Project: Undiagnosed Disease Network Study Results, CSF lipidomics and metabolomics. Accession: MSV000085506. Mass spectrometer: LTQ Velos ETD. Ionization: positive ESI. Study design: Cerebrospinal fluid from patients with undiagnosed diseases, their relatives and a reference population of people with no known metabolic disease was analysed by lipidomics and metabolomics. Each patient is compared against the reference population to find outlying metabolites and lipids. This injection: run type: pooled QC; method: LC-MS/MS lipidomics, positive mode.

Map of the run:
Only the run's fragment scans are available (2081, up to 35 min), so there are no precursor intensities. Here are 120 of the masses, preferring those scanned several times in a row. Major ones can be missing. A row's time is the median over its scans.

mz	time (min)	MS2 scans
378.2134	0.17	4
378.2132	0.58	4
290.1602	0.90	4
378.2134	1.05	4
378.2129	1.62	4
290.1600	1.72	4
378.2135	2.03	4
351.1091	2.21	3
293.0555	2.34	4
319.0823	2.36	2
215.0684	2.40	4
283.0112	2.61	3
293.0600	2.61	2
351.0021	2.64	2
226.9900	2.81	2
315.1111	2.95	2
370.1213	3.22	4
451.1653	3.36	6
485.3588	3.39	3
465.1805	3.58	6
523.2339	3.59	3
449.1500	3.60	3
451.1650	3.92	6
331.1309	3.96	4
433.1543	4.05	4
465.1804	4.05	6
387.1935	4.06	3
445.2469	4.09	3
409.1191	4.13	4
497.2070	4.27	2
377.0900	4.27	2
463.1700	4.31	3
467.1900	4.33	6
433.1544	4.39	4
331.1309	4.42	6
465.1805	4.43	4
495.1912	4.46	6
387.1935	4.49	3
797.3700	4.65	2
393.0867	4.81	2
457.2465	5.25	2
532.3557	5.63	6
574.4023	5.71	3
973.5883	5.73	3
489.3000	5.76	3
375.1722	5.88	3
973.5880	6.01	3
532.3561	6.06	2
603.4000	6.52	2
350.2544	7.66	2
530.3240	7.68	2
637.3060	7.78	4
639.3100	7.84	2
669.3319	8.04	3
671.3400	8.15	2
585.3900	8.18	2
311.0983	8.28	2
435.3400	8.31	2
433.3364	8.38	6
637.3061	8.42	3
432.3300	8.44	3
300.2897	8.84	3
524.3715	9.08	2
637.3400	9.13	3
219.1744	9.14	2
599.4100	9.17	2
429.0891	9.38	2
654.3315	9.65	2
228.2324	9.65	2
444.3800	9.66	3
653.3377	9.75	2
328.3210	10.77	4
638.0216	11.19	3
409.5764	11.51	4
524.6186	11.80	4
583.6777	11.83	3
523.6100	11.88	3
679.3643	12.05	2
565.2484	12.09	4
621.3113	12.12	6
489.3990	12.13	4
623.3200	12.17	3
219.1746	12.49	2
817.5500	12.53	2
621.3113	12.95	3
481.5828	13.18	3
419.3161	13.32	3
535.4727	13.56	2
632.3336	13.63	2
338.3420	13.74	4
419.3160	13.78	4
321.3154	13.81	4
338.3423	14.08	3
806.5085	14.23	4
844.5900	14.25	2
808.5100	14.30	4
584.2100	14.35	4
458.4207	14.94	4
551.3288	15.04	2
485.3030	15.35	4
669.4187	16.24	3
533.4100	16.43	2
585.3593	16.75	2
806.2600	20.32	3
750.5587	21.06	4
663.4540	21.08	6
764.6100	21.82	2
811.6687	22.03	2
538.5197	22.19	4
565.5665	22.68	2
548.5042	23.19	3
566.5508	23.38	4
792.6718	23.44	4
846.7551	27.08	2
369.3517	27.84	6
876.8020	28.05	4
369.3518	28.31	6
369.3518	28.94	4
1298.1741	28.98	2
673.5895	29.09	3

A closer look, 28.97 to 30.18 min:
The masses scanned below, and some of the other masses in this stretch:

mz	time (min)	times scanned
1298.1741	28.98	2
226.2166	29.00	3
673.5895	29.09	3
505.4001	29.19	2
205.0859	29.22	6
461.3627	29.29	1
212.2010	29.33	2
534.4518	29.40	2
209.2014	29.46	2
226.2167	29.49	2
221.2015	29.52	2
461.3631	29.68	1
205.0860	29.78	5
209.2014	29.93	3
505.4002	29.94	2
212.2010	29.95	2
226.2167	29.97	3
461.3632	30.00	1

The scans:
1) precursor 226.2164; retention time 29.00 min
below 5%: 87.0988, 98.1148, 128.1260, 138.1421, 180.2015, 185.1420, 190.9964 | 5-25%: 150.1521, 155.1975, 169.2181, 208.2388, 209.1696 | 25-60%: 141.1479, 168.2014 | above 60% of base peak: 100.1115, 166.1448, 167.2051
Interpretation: Tentative composition C14H28NO+. This scan alone may not settle the call. Some main peaks are unassigned, so the spectrum may be mixed.

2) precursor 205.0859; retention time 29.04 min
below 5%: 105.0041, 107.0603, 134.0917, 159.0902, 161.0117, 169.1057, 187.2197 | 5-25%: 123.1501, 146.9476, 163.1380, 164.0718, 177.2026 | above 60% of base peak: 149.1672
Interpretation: The ion is C12H13O3+. This scan alone may not settle the call. Some main peaks are unassigned, so the spectrum may be mixed.

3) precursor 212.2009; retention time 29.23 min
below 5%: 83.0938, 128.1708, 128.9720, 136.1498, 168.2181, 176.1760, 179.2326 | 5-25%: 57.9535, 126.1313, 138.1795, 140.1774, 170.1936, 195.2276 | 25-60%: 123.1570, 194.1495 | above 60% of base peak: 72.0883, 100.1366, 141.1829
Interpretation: Tentative composition C13H26NO+. This scan alone may not settle the call. Some main peaks are unassigned, so the spectrum may be mixed.

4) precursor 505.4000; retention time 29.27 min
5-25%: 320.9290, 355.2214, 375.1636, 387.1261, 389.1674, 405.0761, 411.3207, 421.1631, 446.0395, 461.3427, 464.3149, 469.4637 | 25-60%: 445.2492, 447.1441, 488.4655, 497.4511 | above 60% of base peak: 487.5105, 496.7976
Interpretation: Tentative composition C30H53N2O4+. This scan alone may not settle the call.

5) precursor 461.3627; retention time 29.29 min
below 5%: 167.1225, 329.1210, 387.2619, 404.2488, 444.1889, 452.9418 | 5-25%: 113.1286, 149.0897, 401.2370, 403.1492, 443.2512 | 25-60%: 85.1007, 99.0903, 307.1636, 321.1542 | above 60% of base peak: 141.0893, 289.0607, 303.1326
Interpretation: Tentative composition C29H49O4+. Another ion of the same compound would help confirm this. Some main peaks are unassigned, so the spectrum may be mixed.

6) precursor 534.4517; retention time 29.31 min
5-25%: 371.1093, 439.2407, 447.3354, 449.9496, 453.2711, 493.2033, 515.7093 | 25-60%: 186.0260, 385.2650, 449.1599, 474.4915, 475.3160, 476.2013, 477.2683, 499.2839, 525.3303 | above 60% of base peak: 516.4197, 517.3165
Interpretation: Tentative composition C33H60NO4+. This scan alone may not settle the call.

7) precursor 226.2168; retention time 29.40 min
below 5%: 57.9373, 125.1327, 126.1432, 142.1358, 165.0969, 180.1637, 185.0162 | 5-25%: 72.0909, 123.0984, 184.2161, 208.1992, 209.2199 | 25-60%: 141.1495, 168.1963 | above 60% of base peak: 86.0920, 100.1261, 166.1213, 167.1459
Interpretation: Tentative composition C14H28NO+. This scan alone may not settle the call. Some main peaks are unassigned, so the spectrum may be mixed.

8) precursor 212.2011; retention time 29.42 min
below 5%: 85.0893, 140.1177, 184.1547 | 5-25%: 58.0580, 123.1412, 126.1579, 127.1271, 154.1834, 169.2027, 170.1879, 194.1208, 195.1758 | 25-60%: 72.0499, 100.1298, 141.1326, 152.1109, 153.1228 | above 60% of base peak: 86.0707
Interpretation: Mass differences fit NH3 to 195.1758. Tentative composition C13H26NO+. Some main peaks are unassigned, so the spectrum may be mixed.

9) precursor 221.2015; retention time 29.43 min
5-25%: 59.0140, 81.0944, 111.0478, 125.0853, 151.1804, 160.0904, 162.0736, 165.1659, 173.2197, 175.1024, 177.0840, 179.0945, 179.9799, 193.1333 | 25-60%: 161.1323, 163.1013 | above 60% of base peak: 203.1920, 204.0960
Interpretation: Mass differences fit H2O to 203.1920. Low-mass fragments fit 161.1323 C12H17+.

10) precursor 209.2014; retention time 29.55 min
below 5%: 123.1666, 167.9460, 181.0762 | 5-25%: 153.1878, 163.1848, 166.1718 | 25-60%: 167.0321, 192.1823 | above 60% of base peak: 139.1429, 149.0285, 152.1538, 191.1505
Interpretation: Tentative composition C13H25N2+. This scan alone may not settle the call.

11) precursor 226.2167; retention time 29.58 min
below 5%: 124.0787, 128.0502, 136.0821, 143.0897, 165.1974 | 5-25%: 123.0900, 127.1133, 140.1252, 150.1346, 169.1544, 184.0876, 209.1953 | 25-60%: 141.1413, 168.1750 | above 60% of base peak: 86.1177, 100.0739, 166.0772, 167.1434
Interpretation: Mass differences fit C3H9N to 167.1434. Low-mass fragments fit 168.1750 C11H22N+, 167.1434 C11H19O+.

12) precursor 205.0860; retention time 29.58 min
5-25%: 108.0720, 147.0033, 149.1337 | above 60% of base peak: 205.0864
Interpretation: Tentative composition C12H13O3+.

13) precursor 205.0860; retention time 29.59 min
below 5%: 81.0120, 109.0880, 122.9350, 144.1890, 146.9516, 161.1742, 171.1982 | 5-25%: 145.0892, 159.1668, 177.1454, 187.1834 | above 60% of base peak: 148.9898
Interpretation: The ion is C12H13O3+. This scan alone may not settle the call. Some main peaks are unassigned, so the spectrum may be mixed.

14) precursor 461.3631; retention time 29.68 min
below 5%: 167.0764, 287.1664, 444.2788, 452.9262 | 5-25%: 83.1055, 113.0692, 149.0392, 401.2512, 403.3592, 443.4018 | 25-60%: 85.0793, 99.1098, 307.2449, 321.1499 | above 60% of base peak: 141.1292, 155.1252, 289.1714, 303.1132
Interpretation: Tentative composition C29H49O4+. Another ion of the same compound would help confirm this. Some main peaks are unassigned, so the spectrum may be mixed.

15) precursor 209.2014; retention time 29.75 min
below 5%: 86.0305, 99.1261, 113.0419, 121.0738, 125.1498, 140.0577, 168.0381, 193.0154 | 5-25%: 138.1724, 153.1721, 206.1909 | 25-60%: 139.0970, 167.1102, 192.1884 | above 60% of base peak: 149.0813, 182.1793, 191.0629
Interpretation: The ion is C13H25N2+. This scan alone may not settle the call.

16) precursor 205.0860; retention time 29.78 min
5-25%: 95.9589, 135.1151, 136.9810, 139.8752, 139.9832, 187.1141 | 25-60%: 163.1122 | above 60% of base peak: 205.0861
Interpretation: Tentative composition C12H13O3+. This scan alone may not settle the call.

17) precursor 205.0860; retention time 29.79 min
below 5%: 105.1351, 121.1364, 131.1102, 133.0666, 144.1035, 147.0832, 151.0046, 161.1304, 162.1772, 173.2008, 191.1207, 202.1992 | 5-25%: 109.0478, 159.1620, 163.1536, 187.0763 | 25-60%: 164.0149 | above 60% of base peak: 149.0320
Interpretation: Mass differences fit H2O to 187.0763. Tentative composition C12H13O3+. This scan alone may not settle the call. Some main peaks are unassigned, so the spectrum may be mixed.

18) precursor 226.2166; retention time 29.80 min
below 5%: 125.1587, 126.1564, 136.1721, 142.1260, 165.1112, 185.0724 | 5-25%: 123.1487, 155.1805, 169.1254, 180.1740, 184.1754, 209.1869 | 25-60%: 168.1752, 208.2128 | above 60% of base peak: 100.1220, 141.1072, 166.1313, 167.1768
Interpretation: Tentative composition C14H28NO+. This scan alone may not settle the call. Some main peaks are unassigned, so the spectrum may be mixed.

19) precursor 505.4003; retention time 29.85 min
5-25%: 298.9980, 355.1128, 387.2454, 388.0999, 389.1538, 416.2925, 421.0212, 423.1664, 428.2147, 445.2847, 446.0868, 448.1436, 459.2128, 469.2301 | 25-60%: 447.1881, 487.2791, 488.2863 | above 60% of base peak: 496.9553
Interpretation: Tentative composition C30H53N2O4+. This scan alone may not settle the call. Some main peaks are unassigned, so the spectrum may be mixed.

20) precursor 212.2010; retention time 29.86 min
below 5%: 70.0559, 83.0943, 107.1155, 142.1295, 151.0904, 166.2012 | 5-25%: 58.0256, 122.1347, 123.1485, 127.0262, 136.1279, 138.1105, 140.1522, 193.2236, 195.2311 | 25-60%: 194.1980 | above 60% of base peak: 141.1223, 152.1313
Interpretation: Tentative composition C13H26NO+. Some main peaks are unassigned, so the spectrum may be mixed.

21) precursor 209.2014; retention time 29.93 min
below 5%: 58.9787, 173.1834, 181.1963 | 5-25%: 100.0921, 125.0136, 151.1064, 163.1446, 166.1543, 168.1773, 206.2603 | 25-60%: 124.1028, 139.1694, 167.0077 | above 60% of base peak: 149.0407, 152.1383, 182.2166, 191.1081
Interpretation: The ion is C13H25N2+. This scan alone may not settle the call. Some main peaks are unassigned, so the spectrum may be mixed.

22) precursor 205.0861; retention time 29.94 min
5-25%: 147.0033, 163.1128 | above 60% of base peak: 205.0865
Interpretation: Tentative composition C12H13O3+. This scan alone may not settle the call.

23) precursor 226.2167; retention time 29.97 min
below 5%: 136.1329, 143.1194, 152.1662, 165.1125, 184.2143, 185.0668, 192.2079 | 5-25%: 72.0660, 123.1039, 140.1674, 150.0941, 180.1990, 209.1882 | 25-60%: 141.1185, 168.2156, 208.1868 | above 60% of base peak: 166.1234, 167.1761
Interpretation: Tentative composition C14H28NO+. This scan alone may not settle the call. Some main peaks are unassigned, so the spectrum may be mixed.

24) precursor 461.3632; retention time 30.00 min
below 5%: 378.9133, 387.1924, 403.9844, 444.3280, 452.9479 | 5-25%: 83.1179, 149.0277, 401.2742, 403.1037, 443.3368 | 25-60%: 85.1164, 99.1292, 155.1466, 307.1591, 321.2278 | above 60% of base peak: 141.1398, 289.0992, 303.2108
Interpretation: Tentative composition C29H49O4+. Another ion of the same compound would help confirm this. Some main peaks are unassigned, so the spectrum may be mixed.

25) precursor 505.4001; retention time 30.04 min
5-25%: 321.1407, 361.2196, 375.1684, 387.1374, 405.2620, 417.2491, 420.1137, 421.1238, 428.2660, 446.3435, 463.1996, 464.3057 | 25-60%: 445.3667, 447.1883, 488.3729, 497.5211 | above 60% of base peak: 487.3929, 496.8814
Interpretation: Mass differences fit NH3 to 488.3729. Tentative composition C30H53N2O4+.

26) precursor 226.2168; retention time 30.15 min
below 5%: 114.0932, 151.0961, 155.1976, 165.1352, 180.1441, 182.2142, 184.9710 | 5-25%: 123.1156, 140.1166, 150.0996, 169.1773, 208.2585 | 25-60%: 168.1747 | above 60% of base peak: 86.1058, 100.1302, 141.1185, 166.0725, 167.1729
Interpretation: Low-mass fragments fit 168.1747 C11H22N+.

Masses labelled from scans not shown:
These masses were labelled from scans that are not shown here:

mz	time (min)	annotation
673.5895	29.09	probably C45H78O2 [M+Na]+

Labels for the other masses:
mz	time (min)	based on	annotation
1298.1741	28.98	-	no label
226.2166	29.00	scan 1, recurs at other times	tentatively C14H28NO+ (the spectrum may be mixed) (perhaps background, or a peak's tail)
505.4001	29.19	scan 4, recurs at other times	tentatively C30H53N2O4+ (perhaps background, or a peak's tail)
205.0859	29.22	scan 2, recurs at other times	probably C12H13O3+ (the spectrum may be mixed) (perhaps background, or a peak's tail)
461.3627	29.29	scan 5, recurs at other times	tentatively C29H49O4+ (the spectrum may be mixed) (perhaps background, or a peak's tail)
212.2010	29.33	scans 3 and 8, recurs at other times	tentatively C13H26NO+ (the spectrum may be mixed) (perhaps background, or a peak's tail)
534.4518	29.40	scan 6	tentatively C33H60NO4+
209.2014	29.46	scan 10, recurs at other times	tentatively C13H25N2+ (perhaps background, or a peak's tail)
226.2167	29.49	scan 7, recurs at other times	tentatively C14H28NO+ (the spectrum may be mixed) (perhaps background, or a peak's tail)
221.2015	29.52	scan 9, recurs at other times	no label (perhaps background, or a peak's tail)
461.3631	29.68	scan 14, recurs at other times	tentatively C29H49O4+ (the spectrum may be mixed) (perhaps background, or a peak's tail)
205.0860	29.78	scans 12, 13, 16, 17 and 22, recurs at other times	tentatively C12H13O3+ (perhaps background, or a peak's tail)
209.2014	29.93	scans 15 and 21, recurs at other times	probably C13H25N2+ (perhaps background, or a peak's tail)
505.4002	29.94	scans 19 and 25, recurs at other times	tentatively C30H53N2O4+ (the spectrum may be mixed) (perhaps background, or a peak's tail)
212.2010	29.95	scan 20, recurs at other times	tentatively C13H26NO+ (the spectrum may be mixed) (perhaps background, or a peak's tail)
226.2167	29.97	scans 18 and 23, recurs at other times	tentatively C14H28NO+ (the spectrum may be mixed) (perhaps background, or a peak's tail)
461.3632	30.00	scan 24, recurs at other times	tentatively C29H49O4+ (the spectrum may be mixed) (perhaps background, or a peak's tail)